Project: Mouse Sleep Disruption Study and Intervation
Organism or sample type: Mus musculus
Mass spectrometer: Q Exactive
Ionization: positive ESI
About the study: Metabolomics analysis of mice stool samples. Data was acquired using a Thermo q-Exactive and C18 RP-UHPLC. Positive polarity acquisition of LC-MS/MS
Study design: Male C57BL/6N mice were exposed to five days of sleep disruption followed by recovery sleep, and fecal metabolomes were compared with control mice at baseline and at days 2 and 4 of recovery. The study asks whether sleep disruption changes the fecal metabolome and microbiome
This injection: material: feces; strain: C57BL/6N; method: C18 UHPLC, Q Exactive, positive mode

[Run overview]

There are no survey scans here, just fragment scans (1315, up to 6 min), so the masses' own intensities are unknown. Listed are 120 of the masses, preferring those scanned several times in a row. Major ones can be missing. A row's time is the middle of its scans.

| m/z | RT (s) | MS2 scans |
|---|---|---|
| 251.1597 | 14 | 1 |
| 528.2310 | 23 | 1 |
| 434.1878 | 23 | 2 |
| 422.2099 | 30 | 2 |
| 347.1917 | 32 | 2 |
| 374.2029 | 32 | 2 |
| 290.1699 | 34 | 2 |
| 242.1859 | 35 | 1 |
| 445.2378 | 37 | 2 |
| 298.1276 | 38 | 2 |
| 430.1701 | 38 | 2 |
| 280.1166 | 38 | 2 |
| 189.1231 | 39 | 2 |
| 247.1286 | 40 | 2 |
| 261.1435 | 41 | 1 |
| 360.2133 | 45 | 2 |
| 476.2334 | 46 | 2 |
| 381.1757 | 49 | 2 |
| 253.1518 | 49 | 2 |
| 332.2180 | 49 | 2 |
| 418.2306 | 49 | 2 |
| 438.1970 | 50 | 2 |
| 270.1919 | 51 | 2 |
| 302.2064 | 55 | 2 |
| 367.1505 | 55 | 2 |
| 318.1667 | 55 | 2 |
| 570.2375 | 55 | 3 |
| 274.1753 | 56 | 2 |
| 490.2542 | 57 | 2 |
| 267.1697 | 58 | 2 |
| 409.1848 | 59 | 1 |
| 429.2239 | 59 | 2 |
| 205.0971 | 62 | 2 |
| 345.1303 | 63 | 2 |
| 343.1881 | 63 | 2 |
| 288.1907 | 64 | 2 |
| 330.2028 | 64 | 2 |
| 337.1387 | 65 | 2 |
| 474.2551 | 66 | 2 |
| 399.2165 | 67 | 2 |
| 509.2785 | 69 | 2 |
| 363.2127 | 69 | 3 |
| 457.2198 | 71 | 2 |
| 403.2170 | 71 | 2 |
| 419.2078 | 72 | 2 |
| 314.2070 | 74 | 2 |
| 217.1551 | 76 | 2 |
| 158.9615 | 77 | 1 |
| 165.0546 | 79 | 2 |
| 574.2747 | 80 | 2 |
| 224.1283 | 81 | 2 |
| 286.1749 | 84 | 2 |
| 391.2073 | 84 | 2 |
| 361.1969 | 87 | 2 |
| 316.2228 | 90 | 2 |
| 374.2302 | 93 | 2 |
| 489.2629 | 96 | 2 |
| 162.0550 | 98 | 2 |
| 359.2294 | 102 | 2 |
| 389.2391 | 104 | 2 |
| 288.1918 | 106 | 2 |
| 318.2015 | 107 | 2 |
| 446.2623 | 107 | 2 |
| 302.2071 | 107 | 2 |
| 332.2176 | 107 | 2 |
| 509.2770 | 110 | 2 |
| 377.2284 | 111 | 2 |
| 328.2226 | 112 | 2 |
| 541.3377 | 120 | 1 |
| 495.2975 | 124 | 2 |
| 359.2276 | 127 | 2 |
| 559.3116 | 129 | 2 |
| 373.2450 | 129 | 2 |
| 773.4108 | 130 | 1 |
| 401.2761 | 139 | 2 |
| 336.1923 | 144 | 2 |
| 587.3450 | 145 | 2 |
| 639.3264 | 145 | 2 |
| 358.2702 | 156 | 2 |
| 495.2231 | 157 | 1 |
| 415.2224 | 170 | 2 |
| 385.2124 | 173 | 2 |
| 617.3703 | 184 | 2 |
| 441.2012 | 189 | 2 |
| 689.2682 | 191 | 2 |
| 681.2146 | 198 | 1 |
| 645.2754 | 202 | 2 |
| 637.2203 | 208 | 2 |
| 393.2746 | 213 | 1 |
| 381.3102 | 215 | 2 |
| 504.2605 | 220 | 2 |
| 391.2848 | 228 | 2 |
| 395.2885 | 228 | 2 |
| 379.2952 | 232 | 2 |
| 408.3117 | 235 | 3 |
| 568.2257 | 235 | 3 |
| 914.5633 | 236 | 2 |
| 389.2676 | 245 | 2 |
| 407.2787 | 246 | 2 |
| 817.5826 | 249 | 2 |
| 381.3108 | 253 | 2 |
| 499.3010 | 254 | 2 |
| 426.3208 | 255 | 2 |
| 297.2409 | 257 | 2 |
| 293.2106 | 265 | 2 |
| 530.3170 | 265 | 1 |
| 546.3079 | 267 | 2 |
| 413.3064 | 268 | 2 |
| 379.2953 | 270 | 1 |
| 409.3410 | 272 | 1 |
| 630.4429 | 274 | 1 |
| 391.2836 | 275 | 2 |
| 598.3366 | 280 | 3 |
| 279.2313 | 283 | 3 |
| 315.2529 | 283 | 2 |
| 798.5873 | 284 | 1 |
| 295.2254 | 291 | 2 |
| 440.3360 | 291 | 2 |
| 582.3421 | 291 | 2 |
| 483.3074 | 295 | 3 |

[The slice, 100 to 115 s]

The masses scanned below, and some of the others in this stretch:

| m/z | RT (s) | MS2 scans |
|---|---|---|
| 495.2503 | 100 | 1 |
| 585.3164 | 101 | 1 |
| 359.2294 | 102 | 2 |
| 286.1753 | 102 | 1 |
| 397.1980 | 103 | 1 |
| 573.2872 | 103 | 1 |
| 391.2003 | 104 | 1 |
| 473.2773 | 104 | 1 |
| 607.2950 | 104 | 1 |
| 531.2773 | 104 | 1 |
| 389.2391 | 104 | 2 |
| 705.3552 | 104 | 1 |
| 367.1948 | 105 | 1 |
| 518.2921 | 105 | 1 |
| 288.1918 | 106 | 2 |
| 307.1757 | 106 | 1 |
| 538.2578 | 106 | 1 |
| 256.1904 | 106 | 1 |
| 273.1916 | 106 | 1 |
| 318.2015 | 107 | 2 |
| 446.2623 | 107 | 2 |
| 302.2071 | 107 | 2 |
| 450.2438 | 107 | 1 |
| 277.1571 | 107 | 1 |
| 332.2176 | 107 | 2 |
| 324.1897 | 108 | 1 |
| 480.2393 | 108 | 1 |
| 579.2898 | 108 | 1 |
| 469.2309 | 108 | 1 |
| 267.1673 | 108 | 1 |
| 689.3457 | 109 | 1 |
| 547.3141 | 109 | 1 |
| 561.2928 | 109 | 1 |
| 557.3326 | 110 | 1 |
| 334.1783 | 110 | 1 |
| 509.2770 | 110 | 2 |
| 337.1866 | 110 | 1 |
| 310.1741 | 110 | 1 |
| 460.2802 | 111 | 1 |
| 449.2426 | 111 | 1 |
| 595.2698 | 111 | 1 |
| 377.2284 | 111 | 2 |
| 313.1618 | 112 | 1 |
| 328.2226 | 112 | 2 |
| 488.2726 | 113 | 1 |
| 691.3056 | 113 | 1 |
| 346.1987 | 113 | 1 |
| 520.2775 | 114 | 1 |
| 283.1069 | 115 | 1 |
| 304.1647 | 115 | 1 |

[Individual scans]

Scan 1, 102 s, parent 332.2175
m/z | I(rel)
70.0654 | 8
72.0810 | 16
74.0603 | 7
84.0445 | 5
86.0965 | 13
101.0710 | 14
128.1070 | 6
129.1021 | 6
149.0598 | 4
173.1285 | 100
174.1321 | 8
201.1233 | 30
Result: Likely formula C15H29N3O5 ([M+H]+, ion C15H30N3O5+).
Chance of each structure for C15H29N3O5 [M+H]+: Thr-Val-Leu, CC(C)CC(NC(=O)C(NC(=O)C(N)C(C)O)C(C)C)C(=O)O 0.21 | Thr-Val-Ile, CCC(C)C(NC(=O)C(NC(=O)C(N)C(C)O)C(C)C)C(=O)O 0.09 | none of these 0.70

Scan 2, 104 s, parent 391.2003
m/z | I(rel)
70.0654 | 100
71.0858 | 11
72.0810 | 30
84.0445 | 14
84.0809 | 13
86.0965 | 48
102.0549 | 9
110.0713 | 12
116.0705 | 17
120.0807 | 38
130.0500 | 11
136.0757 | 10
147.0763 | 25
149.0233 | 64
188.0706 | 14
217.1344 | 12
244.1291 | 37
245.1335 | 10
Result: Tentatively Gln-Leu-Met, CSCCC(NC(=O)C(CC(C)C)NC(=O)C(N)CCC(N)=O)C(=O)O or a related isomer (C16H30N4O5S, [M+H]+). Likely class: Polypeptides. This scan alone may not settle the call.
Chance of each structure for C16H30N4O5S [M+H]+: Gln-Leu-Met, CSCCC(NC(=O)C(CC(C)C)NC(=O)C(N)CCC(N)=O)C(=O)O 0.15 | Gln-Ile-Met, CCC(C)C(NC(=O)C(N)CCC(N)=O)C(=O)NC(CCSC)C(=O)O 0.11 | none of these 0.74

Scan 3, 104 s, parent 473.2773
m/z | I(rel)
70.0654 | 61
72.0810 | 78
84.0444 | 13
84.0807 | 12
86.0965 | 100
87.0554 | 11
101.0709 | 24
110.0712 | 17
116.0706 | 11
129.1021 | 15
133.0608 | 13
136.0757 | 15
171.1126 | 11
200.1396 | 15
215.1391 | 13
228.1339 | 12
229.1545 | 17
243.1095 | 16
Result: Fragments with one fitting formula: 136.0757 C8H10NO+, 101.0709 C4H9N2O+, 86.0965 C5H12N+, 72.0810 C4H10N+, 70.0654 C4H8N+. Possible markers: 136.0757 (tyrosine immonium), 86.0965 (leucine or isoleucine immonium), 70.0654 (proline immonium).

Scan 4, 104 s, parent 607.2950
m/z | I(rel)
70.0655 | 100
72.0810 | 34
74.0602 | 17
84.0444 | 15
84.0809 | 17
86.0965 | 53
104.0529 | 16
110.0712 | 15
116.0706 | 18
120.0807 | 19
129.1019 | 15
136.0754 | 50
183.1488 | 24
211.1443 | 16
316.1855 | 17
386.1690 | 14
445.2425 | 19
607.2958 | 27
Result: Mass differences fit C6H10O5 to 445.2425. Ion formula probably C27H44N4NaO10+. Another ion of the same compound would help confirm this.

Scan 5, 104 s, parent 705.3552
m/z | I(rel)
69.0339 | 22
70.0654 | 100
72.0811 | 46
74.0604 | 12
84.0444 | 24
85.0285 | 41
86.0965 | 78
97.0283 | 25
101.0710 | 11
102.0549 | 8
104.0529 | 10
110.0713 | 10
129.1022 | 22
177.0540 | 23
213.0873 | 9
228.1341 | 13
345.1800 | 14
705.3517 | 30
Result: Fragments with one fitting formula: 86.0965 C5H12N+, 85.0285 C4H5O2+, 84.0444 C4H6NO+, 72.0811 C4H10N+, 70.0654 C4H8N+. Possible markers: 86.0965 (leucine or isoleucine immonium), 84.0444 (glutamate or glutamine fragment), 70.0654 (proline immonium).

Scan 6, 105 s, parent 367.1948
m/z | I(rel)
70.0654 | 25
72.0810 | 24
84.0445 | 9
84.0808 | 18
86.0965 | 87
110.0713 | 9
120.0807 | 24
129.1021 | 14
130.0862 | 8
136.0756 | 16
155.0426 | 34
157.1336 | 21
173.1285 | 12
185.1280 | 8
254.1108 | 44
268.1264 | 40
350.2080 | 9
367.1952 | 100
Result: Fragments: 268.1264 C10H19N3NaO4+, 254.1108 C9H17N3NaO4+, 86.0965 C5H12N+. Likely formula C15H28N4O5 ([M+Na]+, ion C15H28N4NaO5+).

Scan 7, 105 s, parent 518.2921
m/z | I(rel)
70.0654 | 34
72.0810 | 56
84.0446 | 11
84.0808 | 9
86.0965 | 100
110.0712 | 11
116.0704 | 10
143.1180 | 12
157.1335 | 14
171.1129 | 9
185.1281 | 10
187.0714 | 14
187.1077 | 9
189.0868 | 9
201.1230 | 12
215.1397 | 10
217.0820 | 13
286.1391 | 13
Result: Fragments with one fitting formula: 143.1180 C7H15N2O+, 86.0965 C5H12N+, 84.0446 C4H6NO+, 72.0810 C4H10N+, 70.0654 C4H8N+. Possible markers: 86.0965 (leucine or isoleucine immonium), 70.0654 (proline immonium).

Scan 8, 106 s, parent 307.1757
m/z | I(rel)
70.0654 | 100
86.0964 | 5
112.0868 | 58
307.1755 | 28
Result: Tentative formulas, best first: C15H23N4O3+, score 0.62. The first would be C15H22N4O3 as [M+H]+. If C15H23N4O3+: fragments: 112.0868 C5H10N3+, 86.0964 C5H12N+, 70.0654 C4H8N+.

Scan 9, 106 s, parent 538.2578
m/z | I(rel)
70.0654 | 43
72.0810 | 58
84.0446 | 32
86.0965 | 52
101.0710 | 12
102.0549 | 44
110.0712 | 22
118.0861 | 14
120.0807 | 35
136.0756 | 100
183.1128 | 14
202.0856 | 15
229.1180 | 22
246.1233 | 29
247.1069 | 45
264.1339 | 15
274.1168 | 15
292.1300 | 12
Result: Fragments with one fitting formula: 102.0549 C4H8NO2+, 86.0965 C5H12N+, 84.0446 C4H6NO+, 72.0810 C4H10N+, 70.0654 C4H8N+. Possible markers: 86.0965 (leucine or isoleucine immonium), 84.0446 (glutamate or glutamine fragment), 70.0654 (proline immonium).

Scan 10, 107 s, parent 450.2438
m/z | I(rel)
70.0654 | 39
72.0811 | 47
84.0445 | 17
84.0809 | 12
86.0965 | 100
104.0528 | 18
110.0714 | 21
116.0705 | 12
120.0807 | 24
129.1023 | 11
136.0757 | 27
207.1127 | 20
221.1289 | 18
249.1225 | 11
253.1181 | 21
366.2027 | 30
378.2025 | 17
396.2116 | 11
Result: Mass differences fit 3 H2O to 396.2116. Likely formula C22H32N4O6 ([M+H]+, ion C22H33N4O6+). The selected precursor is its M+1 isotope peak.

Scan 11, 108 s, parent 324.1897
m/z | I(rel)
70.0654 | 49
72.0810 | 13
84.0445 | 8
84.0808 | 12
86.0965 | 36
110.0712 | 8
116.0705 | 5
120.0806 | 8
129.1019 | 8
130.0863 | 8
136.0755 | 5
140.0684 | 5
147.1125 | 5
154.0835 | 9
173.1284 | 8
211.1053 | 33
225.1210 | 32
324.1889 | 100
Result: Likely formula C14H27N3O4 ([M+Na]+, ion C14H27N3NaO4+).

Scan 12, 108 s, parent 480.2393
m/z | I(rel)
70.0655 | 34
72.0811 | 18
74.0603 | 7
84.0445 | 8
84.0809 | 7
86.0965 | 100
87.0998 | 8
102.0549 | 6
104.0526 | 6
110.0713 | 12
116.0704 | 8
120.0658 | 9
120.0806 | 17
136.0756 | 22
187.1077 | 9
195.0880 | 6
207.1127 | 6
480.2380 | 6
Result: Fragments with one fitting formula: 116.0704 C5H10NO2+, 86.0965 C5H12N+, 84.0445 C4H6NO+, 72.0811 C4H10N+, 70.0655 C4H8N+. Possible markers: 86.0965 (leucine or isoleucine immonium), 70.0655 (proline immonium).

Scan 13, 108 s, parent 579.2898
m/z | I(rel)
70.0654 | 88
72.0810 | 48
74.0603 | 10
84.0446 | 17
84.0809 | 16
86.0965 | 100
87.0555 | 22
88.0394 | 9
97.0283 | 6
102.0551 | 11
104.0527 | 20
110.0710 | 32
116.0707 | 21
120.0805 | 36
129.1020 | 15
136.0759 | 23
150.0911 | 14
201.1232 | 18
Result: Fragments with one fitting formula: 136.0759 C8H10NO+, 110.0710 C5H8N3+, 86.0965 C5H12N+, 72.0810 C4H10N+, 70.0654 C4H8N+. Possible markers: 136.0759 (tyrosine immonium), 110.0710 (histidine immonium), 86.0965 (leucine or isoleucine immonium). Tentative formulas, best first: C29H43N2O10+, score 0.10.

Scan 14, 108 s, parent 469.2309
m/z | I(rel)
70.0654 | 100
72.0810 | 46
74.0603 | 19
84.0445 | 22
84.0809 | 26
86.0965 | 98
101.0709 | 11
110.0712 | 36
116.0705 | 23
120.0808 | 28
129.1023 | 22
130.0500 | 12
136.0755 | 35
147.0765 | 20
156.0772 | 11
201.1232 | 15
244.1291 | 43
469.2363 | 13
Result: Fragments with one fitting formula: 116.0705 C5H10NO2+, 86.0965 C5H12N+, 84.0809 C5H10N+, 72.0810 C4H10N+, 70.0654 C4H8N+. Possible markers: 86.0965 (leucine or isoleucine immonium), 84.0809 (lysine or pipecolate immonium), 70.0654 (proline immonium).

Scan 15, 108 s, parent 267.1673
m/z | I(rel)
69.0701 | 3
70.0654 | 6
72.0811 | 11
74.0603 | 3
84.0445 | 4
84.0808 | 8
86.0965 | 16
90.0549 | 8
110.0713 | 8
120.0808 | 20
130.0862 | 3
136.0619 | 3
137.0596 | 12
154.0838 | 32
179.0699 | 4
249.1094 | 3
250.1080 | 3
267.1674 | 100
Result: Likely formula C12H24N2O3 ([M+Na]+, ion C12H24N2NaO3+). Likely class: Carboxylic acids and derivatives.
Chance of each structure for C12H24N2O3 [M+Na]+: Isoleucylisoleucine, CCC(C)C(N)C(=O)NC(C(=O)O)C(C)CC 0.06 | H-Ile-Leu-OH, CCC(C)C(N)C(=O)NC(CC(C)C)C(=O)O 0.04 | Leucylleucine, CC(C)CC(N)C(=O)NC(CC(C)C)C(=O)O 0.04 | none of these 0.86

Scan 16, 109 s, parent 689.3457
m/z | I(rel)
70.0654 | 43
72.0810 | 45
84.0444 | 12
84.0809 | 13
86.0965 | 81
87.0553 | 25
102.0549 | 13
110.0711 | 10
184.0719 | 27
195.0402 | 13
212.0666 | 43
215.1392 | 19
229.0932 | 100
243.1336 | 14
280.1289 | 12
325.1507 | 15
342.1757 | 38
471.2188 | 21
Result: Peaks explained: 212.0666 C8H10N3O4+, 86.0965 C5H12N+, 72.0810 C4H10N+. Ion formula probably C28H49N8O12+.
Chance of each structure for C28H48N8O12 [M+H]+: CCC(C)C(NC(=O)C(CCC(=O)O)NC(=O)C(NC(=O)C(CC(N)=O)NC(=O)C(N)CC(N)=O)C(C)C)C(=O)NC(C(=O)O)C(C)O (in silico) 0.06 | CC(C)CC(NC(=O)C(NC(=O)C(CCC(N)=O)NC(=O)C(CCC(N)=O)NC(=O)C(N)CC(=O)O)C(C)C)C(=O)NC(CO)C(=O)O 0.05 | CCC(C)C(NC(=O)C(CCC(=O)O)NC(=O)C(NC(=O)C(CO)NC(=O)C(N)CCC(N)=O)C(C)C)C(=O)NC(CC(N)=O)C(=O)O 0.03 | none of these 0.86

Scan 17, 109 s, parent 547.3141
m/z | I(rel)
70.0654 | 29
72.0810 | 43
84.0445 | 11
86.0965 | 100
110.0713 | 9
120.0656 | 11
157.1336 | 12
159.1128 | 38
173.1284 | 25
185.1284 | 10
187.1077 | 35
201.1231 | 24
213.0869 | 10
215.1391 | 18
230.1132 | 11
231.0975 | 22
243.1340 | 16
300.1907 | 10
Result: Fragments with one fitting formula: 86.0965 C5H12N+, 84.0445 C4H6NO+, 72.0810 C4H10N+, 70.0654 C4H8N+. Possible markers: 86.0965 (leucine or isoleucine immonium), 70.0654 (proline immonium).

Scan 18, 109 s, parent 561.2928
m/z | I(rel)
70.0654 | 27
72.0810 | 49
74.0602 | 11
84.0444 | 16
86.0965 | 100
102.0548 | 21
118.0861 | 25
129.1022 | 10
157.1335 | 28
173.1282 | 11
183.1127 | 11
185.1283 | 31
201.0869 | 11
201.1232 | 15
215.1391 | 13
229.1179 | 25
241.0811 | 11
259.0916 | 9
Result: Fragments with one fitting formula: 118.0861 C5H12NO2+, 102.0548 C4H8NO2+, 86.0965 C5H12N+, 72.0810 C4H10N+, 70.0654 C4H8N+. Possible markers: 86.0965 (leucine or isoleucine immonium), 70.0654 (proline immonium).

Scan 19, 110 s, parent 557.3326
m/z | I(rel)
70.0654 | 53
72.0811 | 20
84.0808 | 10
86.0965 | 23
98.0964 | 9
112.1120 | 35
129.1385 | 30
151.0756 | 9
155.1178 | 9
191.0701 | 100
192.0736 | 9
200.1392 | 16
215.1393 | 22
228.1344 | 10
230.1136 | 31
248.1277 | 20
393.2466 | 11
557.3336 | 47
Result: Assigned product ions: 230.1136 C9H16N3O4+, 191.0701 C11H11O3+, 129.1385 C7H17N2+, 112.1120 C7H14N+, 86.0965 C5H12N+, 70.0654 C4H8N+. Likely formula C30H44N4O6 ([M+H]+, ion C30H45N4O6+).

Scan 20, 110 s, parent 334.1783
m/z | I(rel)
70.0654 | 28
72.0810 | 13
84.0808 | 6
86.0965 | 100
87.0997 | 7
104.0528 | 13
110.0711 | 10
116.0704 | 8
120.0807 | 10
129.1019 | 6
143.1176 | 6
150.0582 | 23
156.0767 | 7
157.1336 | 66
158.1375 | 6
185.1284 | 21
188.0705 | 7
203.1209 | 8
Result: Tentatively Ala-Leu-Met, CSCCC(NC(=O)C(CC(C)C)NC(=O)C(C)N)C(=O)O or a related isomer (C14H27N3O4S, [M+H]+).
Chance of each structure for C14H27N3O4S [M+H]+: Ala-Leu-Met, CSCCC(NC(=O)C(CC(C)C)NC(=O)C(C)N)C(=O)O 0.20 | Ala-Ile-Met, CCC(C)C(NC(=O)C(C)N)C(=O)NC(CCSC)C(=O)O 0.12 | none of these 0.68

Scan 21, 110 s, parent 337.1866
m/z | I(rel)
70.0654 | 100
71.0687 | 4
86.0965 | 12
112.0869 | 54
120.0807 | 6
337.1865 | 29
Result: Ion formula probably C16H25N4O4+. Another ion of the same compound would help confirm this.

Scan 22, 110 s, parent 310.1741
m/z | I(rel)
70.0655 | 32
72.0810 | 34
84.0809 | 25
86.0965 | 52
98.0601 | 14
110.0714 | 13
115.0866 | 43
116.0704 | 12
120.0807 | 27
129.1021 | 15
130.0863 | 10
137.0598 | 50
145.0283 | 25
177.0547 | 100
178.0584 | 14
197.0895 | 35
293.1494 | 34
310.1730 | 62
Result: Likely formula C13H25N3O4 ([M+Na]+, ion C13H25N3NaO4+).

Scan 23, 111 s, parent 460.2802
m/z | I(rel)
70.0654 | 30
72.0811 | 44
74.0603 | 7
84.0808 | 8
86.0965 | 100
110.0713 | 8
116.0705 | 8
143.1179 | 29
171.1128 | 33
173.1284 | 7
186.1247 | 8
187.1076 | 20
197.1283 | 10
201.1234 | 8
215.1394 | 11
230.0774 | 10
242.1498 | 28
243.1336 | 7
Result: Fragments with one fitting formula: 116.0705 C5H10NO2+, 86.0965 C5H12N+, 84.0808 C5H10N+, 72.0811 C4H10N+, 70.0654 C4H8N+. Possible markers: 86.0965 (leucine or isoleucine immonium), 70.0654 (proline immonium). Tentative formulas, best first: C25H38N3O5+, score 0.26.

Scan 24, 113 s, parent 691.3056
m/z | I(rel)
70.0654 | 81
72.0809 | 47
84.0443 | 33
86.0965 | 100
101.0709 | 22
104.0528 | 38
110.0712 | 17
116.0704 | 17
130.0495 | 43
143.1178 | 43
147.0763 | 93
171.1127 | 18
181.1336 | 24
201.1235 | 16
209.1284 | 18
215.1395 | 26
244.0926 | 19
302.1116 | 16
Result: Fragments with one fitting formula: 147.0763 C5H11N2O3+, 130.0495 C5H8NO3+, 86.0965 C5H12N+, 72.0809 C4H10N+, 70.0654 C4H8N+. Possible markers: 86.0965 (leucine or isoleucine immonium), 70.0654 (proline immonium).

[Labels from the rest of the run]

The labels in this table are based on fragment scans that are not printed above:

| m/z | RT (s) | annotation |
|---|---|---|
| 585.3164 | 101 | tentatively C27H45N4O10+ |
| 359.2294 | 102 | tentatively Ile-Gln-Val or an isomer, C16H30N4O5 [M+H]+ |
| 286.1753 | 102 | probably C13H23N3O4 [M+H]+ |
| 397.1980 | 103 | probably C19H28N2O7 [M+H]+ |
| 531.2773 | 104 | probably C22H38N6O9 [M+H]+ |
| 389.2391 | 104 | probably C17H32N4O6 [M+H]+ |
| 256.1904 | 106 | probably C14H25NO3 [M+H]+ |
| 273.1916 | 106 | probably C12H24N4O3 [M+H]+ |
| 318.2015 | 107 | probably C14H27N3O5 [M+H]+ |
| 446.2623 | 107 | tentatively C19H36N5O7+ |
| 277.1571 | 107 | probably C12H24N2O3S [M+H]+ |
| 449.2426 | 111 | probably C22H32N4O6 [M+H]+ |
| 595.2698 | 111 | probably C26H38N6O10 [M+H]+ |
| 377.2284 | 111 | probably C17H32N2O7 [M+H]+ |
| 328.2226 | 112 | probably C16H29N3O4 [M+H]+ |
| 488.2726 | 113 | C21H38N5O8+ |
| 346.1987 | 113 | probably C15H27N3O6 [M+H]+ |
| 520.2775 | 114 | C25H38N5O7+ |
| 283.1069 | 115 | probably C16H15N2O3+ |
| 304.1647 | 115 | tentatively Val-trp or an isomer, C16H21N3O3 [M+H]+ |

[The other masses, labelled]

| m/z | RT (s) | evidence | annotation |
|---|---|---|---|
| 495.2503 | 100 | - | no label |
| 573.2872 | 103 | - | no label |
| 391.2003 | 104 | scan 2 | tentatively Gln-Leu-Met or an isomer, C16H30N4O5S [M+H]+ |
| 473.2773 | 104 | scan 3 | no label |
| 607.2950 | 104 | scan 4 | tentatively C27H44N4NaO10+ |
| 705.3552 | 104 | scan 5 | no label |
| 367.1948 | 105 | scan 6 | probably C15H28N4O5 [M+Na]+ |
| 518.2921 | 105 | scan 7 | no label |
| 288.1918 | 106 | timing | probably [M+H]+ of the molecule that gives 310.1741 (C13H25N3O4) |
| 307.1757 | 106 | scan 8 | no label |
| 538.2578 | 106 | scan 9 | no label |
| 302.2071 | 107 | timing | probably [M+H]+ of the molecule that gives 324.1897 (C14H27N3O4) |
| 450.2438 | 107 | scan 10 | perhaps an isotope peak of C22H33N4O6+ |
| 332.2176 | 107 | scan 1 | probably C15H29N3O5 [M+H]+ |
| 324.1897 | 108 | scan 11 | probably C14H27N3O4 [M+Na]+ |
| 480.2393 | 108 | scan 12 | no label |
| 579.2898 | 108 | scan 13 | no label |
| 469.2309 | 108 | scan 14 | no label |
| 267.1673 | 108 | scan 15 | probably C12H24N2O3 [M+Na]+ |
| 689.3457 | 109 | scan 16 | tentatively C28H49N8O12+ |
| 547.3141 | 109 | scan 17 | no label |
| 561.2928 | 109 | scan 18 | no label |
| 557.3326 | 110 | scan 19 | probably C30H44N4O6 [M+H]+ |
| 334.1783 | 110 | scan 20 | tentatively Ala-Leu-Met or an isomer, C14H27N3O4S [M+H]+ |
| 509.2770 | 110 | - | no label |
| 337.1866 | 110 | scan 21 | tentatively C16H25N4O4+ |
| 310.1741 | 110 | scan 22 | probably C13H25N3O4 [M+Na]+ |
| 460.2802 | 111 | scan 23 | no label |
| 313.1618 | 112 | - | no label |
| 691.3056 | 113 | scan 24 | no label |

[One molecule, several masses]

- At 108 s, 2 masses probably come from one molecule, C14H27N3O4: 324.1897 [M+Na]+ and 302.2071 [M+H]+.
- At 110 s, 2 masses probably come from one molecule, C13H25N3O4: 310.1741 [M+Na]+ and 288.1918 [M+H]+.